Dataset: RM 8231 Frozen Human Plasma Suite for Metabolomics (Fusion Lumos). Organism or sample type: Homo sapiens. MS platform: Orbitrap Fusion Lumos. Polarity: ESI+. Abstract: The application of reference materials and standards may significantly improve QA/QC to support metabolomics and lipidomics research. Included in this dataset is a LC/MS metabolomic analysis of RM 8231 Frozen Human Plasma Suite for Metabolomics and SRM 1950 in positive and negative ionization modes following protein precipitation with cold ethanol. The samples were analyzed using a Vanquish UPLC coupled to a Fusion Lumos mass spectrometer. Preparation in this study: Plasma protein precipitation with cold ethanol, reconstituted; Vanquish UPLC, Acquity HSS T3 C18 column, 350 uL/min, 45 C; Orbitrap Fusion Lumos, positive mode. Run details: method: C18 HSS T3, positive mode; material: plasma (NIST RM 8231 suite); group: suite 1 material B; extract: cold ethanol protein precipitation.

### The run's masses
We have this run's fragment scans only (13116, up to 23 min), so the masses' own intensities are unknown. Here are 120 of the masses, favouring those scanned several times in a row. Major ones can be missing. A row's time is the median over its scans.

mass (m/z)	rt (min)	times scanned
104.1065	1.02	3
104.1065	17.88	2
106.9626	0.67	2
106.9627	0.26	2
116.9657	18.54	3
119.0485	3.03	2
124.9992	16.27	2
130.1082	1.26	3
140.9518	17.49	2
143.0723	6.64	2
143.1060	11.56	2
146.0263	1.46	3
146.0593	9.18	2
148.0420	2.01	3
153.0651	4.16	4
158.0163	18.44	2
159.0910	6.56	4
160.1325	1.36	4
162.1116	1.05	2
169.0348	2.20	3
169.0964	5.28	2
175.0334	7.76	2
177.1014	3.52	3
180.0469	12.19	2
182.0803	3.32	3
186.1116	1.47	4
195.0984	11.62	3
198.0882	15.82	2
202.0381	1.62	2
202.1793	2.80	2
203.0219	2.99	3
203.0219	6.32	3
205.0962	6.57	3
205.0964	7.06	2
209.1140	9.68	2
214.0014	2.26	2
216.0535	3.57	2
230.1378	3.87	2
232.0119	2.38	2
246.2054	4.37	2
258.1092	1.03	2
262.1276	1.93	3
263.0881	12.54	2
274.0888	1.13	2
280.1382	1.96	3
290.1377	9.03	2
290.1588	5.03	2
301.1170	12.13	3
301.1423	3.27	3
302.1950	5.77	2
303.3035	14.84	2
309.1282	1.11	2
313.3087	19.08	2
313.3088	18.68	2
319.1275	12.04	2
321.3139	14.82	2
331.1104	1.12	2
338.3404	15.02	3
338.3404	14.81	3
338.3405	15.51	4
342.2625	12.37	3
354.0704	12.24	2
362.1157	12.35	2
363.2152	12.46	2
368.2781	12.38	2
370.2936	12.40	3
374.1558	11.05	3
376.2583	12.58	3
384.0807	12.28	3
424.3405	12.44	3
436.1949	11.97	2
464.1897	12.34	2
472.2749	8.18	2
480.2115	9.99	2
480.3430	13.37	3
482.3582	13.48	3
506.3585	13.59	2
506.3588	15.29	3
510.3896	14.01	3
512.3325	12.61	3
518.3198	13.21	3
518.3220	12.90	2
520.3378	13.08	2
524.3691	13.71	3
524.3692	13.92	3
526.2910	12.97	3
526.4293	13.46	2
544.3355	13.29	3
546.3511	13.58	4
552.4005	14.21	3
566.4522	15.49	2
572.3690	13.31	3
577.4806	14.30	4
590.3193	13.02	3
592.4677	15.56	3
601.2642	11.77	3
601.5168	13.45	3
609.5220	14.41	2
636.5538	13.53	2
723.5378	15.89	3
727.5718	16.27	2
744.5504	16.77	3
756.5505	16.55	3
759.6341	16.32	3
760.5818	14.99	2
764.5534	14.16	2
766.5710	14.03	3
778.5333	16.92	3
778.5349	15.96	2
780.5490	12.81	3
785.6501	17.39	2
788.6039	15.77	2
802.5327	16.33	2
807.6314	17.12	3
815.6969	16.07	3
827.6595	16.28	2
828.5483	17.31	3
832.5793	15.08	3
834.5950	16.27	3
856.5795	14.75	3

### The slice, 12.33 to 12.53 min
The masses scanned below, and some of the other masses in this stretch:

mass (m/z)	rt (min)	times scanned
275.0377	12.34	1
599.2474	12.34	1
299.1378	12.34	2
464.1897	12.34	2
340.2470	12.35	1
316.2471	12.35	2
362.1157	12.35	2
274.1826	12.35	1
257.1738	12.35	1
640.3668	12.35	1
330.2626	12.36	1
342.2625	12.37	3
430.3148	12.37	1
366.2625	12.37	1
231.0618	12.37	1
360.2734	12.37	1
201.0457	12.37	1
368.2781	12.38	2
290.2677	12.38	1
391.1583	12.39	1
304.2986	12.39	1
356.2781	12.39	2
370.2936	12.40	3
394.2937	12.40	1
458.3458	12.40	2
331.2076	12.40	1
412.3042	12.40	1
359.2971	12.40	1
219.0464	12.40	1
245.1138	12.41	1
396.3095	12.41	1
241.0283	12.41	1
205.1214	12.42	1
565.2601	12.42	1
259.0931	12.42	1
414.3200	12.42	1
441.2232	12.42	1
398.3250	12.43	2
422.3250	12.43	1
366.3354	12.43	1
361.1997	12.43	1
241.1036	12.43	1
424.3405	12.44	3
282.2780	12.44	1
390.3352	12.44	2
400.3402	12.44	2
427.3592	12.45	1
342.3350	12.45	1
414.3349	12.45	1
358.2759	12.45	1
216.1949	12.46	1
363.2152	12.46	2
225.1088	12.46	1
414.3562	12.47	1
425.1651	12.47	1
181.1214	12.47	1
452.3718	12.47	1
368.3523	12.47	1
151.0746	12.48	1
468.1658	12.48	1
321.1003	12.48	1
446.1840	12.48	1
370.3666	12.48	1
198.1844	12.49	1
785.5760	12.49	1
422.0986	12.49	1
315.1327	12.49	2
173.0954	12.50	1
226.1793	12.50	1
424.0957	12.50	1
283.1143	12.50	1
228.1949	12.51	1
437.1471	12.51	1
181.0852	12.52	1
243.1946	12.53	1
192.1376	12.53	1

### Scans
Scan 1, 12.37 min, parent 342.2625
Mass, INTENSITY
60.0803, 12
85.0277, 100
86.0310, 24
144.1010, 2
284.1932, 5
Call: Level 3: CAR 12:1 | C19H35NO4 | [M+H]+.
Peaks: 85.0277 C4H5O2+; 60.0803 C3H10N+

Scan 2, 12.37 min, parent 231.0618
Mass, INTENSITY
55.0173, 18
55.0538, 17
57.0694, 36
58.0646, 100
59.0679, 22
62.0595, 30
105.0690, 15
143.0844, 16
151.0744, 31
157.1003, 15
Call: Ion formula probably C11H12NaO4+.

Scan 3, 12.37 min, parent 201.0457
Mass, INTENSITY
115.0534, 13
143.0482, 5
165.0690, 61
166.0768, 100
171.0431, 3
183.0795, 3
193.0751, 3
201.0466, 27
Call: [M+H-H2O]+ of C13H11ClO; best candidate, uncertain: 4-Chlorobenzhydrol, OC(c1ccccc1)c1ccc(Cl)cc1. Likely class: Benzene and substituted derivatives.
Possible structures for C13H11ClO [M+H-H2O]+ (probability): 4-Chlorobenzhydrol, OC(c1ccccc1)c1ccc(Cl)cc1: 0.55; something else: 0.45
Peaks: 201.0466 precursor; 166.0768 C13H10+•; 165.0690 C13H9+ loss of HCl; 115.0534 C9H7+ loss of C4H3Cl

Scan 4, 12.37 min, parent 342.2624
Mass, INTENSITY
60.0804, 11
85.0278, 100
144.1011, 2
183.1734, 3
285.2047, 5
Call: Composition C19H36NO4+; not identified further. Likely class: Fatty Acyls.
Peaks: 285.2047 C16H29O4+ loss of C3H7N; 85.0278 C4H5O2+; 60.0804 C3H10N+

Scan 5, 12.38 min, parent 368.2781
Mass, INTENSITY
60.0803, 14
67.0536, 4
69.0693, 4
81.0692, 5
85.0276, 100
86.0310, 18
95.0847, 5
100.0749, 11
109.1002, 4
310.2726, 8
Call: Composition C21H38NO4+; not identified further. Likely class: Fatty Acyls.
Peaks: 310.2726 C19H36NO2+ loss of C2H2O2; 100.0749 C5H10NO+; 95.0847 C7H11+; 85.0276 C4H5O2+; 81.0692 C6H9+; 60.0803 C3H10N+

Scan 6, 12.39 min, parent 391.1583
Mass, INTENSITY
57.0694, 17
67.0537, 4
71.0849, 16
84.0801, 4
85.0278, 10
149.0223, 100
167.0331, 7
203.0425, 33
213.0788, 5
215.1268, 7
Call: Small ions: 85.0278 C4H5O2+, 71.0849 C5H11+, 57.0694 C4H9+.

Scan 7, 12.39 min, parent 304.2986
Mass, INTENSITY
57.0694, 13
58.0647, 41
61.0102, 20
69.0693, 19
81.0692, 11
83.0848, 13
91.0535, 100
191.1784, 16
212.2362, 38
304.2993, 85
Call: Composition C21H38N+; not identified further. This scan alone may not settle the call.
Peaks: 304.2993 precursor; 212.2362 C14H30N+ loss of C7H8; 191.1784 C14H23+ loss of C7H15N; 91.0535 C7H7+; 83.0848 C6H11+; 81.0692 C6H9+; 69.0693 C5H9+; 58.0647 C3H8N+; 57.0694 C4H9+

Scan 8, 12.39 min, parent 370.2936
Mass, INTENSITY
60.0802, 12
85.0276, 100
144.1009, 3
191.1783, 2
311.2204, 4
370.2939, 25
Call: Ion C21H40NO4+, likely [M]+ of C21H40NO4; structure open. Likely class: Fatty Acyls.
Peaks: 370.2939 precursor; 311.2204 C18H31O4+ loss of C3H9N; 85.0276 C4H5O2+; 60.0802 C3H10N+

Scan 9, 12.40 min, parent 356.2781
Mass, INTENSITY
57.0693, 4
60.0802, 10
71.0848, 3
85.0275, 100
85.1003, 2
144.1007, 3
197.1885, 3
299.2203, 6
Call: Composition C20H38NO4+; not identified further. Likely class: Fatty Acyls.
Peaks: 299.2203 C17H31O4+ loss of C3H7N; 85.0275 C4H5O2+; 60.0802 C3H10N+

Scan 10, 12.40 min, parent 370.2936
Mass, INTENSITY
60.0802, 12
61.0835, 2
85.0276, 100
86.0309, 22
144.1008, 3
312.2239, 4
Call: CAR 14:1, C21H39NO4, [M+H]+; acylcarnitine by its class-specific fragments.
Peaks: 85.0276 C4H5O2+; 60.0802 C3H10N+

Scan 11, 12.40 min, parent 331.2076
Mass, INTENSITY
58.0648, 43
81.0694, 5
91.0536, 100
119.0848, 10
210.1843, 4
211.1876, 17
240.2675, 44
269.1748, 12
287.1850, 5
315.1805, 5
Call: Composition C15H32NaO6+; not identified further. This ion alone may not settle the call.

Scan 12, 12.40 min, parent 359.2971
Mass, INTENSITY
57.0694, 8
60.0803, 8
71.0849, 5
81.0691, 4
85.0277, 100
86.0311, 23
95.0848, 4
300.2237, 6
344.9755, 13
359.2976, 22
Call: Ion formula probably C20H40NO4+. The selected precursor is its M+1 isotope peak.

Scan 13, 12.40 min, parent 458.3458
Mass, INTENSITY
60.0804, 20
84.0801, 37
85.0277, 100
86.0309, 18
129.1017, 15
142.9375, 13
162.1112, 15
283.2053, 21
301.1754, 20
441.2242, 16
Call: Level 3: CAR 18:1;O2 | C25H47NO6 | [M+H]+. The places of the oxygens and of any double bond are not determined.
Peaks: 162.1112 C7H16NO3+; 85.0277 C4H5O2+; 84.0801 C5H10N+; 60.0804 C3H10N+

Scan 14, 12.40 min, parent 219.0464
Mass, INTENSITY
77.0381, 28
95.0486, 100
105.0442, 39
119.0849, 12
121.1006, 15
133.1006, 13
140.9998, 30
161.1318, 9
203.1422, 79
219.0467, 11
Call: Diphenylsulfone, O=S(=O)(c1ccccc1)c1ccccc1; C12H10O2S, [M+H]+. No standard was run. Likely class: Benzene and substituted derivatives.
Possible structures for C12H10O2S [M+H]+ (probability): Diphenylsulfone, O=S(=O)(c1ccccc1)c1ccccc1: 0.92; something else: 0.08
Peaks: 219.0467 precursor; 140.9998 C6H5O2S+ loss of C6H6; 119.0849 C9H11+ loss of C3O2S; 95.0486 C6H7O+ loss of C6H4OS; 77.0381 C6H5+ phenyl

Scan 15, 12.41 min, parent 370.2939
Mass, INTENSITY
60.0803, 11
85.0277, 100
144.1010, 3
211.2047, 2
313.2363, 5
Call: Composition C21H40NO4+; not identified further. Likely class: Fatty Acyls.
Peaks: 85.0277 C4H5O2+; 60.0803 C3H10N+

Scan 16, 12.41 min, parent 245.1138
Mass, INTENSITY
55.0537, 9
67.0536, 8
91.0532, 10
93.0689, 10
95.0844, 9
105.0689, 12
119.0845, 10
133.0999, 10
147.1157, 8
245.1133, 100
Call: Ion C13H18NaO3+, likely [M+Na]+ of C13H18O3; structure open.
Possible structures for C13H18O3 [M+Na]+ (probability): 2-Hydroxyibuprofen, CC(C(=O)O)c1ccc(CC(C)(C)O)cc1: 0.11; CC(C)=CC1(C)C2OC(=O)C1(C)C(=O)C2C: 0.05; Annuionone B, CC(=O)C=CC1C2(C)COC1(C)CC(=O)C2: 0.04; something else: 0.80
Peaks: 245.1133 precursor; 147.1157 C11H15+ loss of C2H3NaO3; 133.0999 C10H13+ loss of C3H5NaO3; 119.0845 C9H11+ loss of C4H7NaO3; 105.0689 C8H9+ loss of C5H9NaO3; 95.0844 C7H11+ loss of C6H7NaO3; 93.0689 C7H9+ loss of C6H9NaO3; 91.0532 C7H7+ loss of C6H11NaO3; 67.0536 C5H7+ loss of C8H11NaO3; 55.0537 C4H7+ loss of C9H11NaO3

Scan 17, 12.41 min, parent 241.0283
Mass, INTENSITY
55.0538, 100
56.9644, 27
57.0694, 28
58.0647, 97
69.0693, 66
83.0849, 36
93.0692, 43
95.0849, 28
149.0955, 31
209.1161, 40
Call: Elutes with scan 14, and the two masses fit one molecule, C12H10O2S, as [M+H]+ there and [M+Na]+ here. The ion is then C12H10NaO2S+.

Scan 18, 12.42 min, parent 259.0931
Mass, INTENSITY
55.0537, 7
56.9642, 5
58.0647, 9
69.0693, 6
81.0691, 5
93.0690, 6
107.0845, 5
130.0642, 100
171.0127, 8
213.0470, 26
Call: Ion formula probably C13H16NaO4+. This scan alone may not settle the call.

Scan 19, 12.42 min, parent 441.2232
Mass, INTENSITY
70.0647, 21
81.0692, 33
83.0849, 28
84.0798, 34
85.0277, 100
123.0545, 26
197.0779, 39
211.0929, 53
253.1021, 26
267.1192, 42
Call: Small ions: 123.0545 C6H7N2O+, 85.0277 C4H5O2+, 84.0798 C5H10N+, 83.0849 C6H11+, 81.0692 C6H9+, 70.0647 C4H8N+. Formula candidates: C22H29N6O4+, score 0.21.

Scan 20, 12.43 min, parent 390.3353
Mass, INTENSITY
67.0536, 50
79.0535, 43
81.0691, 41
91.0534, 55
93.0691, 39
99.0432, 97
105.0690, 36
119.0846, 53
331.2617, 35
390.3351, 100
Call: Probably FA 20:4 ester of choline, C25H44NO2, as [M]+.
Peaks: 390.3351 precursor; 331.2617 C22H35O2+ loss of C3H9N; 119.0846 C9H11+; 105.0690 C8H9+; 99.0432 C5H7O2+; 93.0691 C7H9+; 91.0534 C7H7+; 81.0691 C6H9+; 79.0535 C6H7+; 67.0536 C5H7+

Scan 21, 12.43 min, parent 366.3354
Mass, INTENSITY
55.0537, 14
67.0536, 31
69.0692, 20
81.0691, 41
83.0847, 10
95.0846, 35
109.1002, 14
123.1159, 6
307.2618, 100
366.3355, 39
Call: A weak lead: FA 18:2 ester of choline, C23H44NO2, [M]+.
Peaks: 366.3355 precursor; 307.2618 C20H35O2+ loss of C3H9N; 123.1159 C9H15+; 109.1002 C8H13+; 95.0846 C7H11+; 83.0847 C6H11+; 81.0691 C6H9+; 69.0692 C5H9+; 67.0536 C5H7+; 55.0537 C4H7+

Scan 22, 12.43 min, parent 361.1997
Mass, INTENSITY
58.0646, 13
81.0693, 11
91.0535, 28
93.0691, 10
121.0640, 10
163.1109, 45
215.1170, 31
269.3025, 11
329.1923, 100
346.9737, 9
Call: Small ions: 163.1109 C11H15O+, 121.0640 C8H9O+, 93.0691 C7H9+, 91.0535 C7H7+, 81.0693 C6H9+, 58.0646 C3H8N+.

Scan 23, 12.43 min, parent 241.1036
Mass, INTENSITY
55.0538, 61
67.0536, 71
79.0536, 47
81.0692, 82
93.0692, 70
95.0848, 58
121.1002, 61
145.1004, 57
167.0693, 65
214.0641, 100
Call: Small ions: 167.0693 C9H11O3+, 95.0848 C7H11+, 81.0692 C6H9+, 79.0536 C6H7+, 67.0536 C5H7+, 55.0538 C4H7+.

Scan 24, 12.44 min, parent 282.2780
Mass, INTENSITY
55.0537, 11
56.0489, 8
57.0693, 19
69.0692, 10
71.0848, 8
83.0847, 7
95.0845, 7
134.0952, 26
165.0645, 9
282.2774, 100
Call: Composition C18H36NO+; not identified further.
Peaks: 282.2774 precursor; 95.0845 C7H11+ loss of C11H25NO; 83.0847 C6H11+ loss of C12H25NO; 71.0848 C5H11+; 69.0692 C5H9+; 57.0693 C4H9+; 56.0489 C3H6N+; 55.0537 C4H7+

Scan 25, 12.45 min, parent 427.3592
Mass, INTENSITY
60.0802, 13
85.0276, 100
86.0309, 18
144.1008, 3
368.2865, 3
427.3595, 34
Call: Composition C25H48NO4+; not identified further. Likely class: Fatty Acyls. The selected precursor is its M+1 isotope peak.

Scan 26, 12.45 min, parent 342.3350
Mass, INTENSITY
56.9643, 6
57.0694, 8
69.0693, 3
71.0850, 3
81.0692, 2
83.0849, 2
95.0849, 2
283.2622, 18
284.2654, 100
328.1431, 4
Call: Composition C21H44NO2+; not identified further. Some main peaks are unassigned, so the spectrum may be mixed.

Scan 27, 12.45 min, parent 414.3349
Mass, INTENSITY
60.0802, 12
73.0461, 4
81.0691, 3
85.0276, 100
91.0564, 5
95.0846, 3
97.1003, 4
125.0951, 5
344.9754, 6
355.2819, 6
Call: Formula candidates: C27H44NO2+, score 0.66. If right, neutral C27H43NO2, [M+H]+. If C27H44NO2+: fragment formulas: 125.0951 C8H13O+, 97.1003 C7H13+, 85.0276 C4H5O2+, 60.0802 C3H10N+.

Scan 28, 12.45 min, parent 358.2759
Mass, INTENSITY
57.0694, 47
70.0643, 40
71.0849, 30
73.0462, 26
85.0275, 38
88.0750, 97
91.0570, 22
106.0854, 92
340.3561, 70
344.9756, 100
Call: Small ions: 106.0854 C4H12NO2+, 88.0750 C4H10NO+, 85.0275 C4H5O2+, 71.0849 C5H11+, 70.0643 C4H8N+, 57.0694 C4H9+.

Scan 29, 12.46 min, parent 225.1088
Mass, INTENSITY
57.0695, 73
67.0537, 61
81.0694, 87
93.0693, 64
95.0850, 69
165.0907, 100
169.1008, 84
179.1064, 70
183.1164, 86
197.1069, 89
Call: Small ions: 95.0850 C7H11+, 81.0694 C6H9+, 67.0537 C5H7+, 57.0695 C4H9+.

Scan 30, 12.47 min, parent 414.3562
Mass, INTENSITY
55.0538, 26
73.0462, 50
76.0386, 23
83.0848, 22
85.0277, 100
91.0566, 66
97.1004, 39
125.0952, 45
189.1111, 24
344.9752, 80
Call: Small ions: 125.0952 C8H13O+, 97.1004 C7H13+, 85.0277 C4H5O2+, 83.0848 C6H11+, 76.0386 C2H6NO2+, 55.0538 C4H7+.

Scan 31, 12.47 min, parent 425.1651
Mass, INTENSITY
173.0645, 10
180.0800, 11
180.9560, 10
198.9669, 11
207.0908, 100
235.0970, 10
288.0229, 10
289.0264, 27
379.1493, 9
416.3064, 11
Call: Unknown.

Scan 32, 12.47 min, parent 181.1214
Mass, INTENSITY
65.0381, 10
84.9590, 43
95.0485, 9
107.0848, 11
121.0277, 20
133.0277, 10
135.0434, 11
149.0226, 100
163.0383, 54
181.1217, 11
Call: Composition C11H17O2+; not identified further. This scan alone may not settle the call. Some main peaks are unassigned, so the spectrum may be mixed.

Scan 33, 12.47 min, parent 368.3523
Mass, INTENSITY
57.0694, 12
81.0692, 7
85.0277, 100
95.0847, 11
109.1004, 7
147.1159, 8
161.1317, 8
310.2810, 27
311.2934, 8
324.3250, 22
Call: Small ions: 161.1317 C12H17+, 147.1159 C11H15+, 109.1004 C8H13+, 95.0847 C7H11+, 85.0277 C4H5O2+, 81.0692 C6H9+, 57.0694 C4H9+.

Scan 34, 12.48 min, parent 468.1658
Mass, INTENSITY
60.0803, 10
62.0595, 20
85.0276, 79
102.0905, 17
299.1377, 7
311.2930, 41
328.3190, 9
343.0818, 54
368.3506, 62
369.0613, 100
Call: Ion C21H27N5NaO4S+, likely [M+Na]+ of C21H27N5O4S; structure open. This scan alone may not settle the call.
Peaks: 369.0613 C15H14N4NaO4S+ loss of C6H13N; 343.0818 C14H16N4NaO3S+ loss of C7H11NO; 102.0905 C5H12NO+; 85.0276 C4H5O2+; 62.0595 C2H8NO+; 60.0803 C3H10N+

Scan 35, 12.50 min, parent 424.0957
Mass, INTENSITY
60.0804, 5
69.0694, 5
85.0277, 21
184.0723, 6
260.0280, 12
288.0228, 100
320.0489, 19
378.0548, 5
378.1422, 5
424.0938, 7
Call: Ion formula probably C20H21ClNO7+. The selected precursor is its M+2 isotope peak.

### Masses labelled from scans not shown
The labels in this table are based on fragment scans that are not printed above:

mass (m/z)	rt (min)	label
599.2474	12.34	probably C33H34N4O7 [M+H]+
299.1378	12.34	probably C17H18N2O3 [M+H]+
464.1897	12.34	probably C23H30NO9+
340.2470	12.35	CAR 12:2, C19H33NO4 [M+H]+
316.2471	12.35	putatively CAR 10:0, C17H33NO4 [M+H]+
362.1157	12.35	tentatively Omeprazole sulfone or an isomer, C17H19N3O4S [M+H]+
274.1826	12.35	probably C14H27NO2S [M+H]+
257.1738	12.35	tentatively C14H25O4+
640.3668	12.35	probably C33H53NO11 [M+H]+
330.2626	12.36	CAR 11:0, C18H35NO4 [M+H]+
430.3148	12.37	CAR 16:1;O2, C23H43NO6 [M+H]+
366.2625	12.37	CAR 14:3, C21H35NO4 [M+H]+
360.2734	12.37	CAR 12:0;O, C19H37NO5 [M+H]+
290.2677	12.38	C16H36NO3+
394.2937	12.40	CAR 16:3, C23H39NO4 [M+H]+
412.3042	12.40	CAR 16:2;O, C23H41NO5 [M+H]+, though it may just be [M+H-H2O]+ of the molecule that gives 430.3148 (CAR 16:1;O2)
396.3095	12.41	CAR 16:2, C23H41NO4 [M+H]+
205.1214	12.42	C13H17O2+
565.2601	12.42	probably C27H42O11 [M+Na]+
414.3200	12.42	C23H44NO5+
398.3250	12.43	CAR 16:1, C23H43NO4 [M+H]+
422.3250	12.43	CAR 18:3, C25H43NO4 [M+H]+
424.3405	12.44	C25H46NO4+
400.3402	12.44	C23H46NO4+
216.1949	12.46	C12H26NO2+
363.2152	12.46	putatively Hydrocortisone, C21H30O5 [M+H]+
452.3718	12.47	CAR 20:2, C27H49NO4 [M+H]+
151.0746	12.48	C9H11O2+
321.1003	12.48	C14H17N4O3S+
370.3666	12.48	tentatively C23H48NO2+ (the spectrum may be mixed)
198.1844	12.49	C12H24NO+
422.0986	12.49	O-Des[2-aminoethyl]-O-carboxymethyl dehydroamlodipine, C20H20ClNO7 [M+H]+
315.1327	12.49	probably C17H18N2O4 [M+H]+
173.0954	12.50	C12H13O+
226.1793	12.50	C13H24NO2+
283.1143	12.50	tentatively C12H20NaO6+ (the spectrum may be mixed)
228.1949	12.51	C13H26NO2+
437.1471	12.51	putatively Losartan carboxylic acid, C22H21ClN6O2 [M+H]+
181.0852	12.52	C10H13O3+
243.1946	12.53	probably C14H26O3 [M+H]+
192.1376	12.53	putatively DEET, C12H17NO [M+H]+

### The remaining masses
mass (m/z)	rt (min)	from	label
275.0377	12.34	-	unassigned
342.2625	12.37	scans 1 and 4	CAR 12:1, C19H35NO4 [M+H]+
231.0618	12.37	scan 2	tentatively C11H12NaO4+
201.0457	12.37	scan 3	tentatively 4-Chlorobenzhydrol, C13H11ClO [M+H-H2O]+
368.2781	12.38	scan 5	C21H38NO4+
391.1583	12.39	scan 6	unassigned
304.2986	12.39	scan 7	probably C21H38N+
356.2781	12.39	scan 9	C20H38NO4+
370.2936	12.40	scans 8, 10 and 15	CAR 14:1, C21H39NO4 [M+H]+
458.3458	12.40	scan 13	CAR 18:1;O2, C25H47NO6 [M+H]+
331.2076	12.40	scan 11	probably C15H32NaO6+
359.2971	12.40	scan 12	perhaps an isotope peak of C20H40NO4+
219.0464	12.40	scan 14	Diphenylsulfone, C12H10O2S [M+H]+, usually a lab contaminant
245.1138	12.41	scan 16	probably C13H18O3 [M+Na]+
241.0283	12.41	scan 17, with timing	probably [M+Na]+ of the molecule that gives 219.0464 (Diphenylsulfone), usually a lab contaminant
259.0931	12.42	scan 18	tentatively C13H16NaO4+
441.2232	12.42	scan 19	unassigned
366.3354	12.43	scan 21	tentatively FA 18:2 ester of choline, C23H44NO2 [M]+
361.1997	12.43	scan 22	unassigned
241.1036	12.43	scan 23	unassigned
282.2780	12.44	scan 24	C18H36NO+
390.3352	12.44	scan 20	likely FA 20:4 ester of choline, C25H44NO2 [M]+
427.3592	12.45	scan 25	perhaps an isotope peak of C25H48NO4+
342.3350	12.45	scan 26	probably C21H44NO2+ (the spectrum may be mixed)
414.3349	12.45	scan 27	unassigned
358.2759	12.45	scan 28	unassigned
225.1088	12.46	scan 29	unassigned
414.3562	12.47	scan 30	unassigned
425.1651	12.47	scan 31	unassigned
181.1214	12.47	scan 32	probably C11H17O2+ (the spectrum may be mixed)
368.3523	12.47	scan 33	unassigned
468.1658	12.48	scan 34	probably C21H27N5O4S [M+Na]+
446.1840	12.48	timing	probably [M+H]+ of the molecule that gives 468.1658 (C21H27N5O4S)
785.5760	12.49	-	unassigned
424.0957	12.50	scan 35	perhaps an isotope peak of C20H21ClNO7+

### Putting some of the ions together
- At 12.40 min, 2 masses probably come from one molecule, Diphenylsulfone (C12H10O2S), usually a lab contaminant: 219.0464 [M+H]+ and 241.0283 [M+Na]+.
- At 12.48 min, 2 masses probably come from one molecule, C21H27N5O4S: 468.1658 [M+Na]+ and 446.1840 [M+H]+.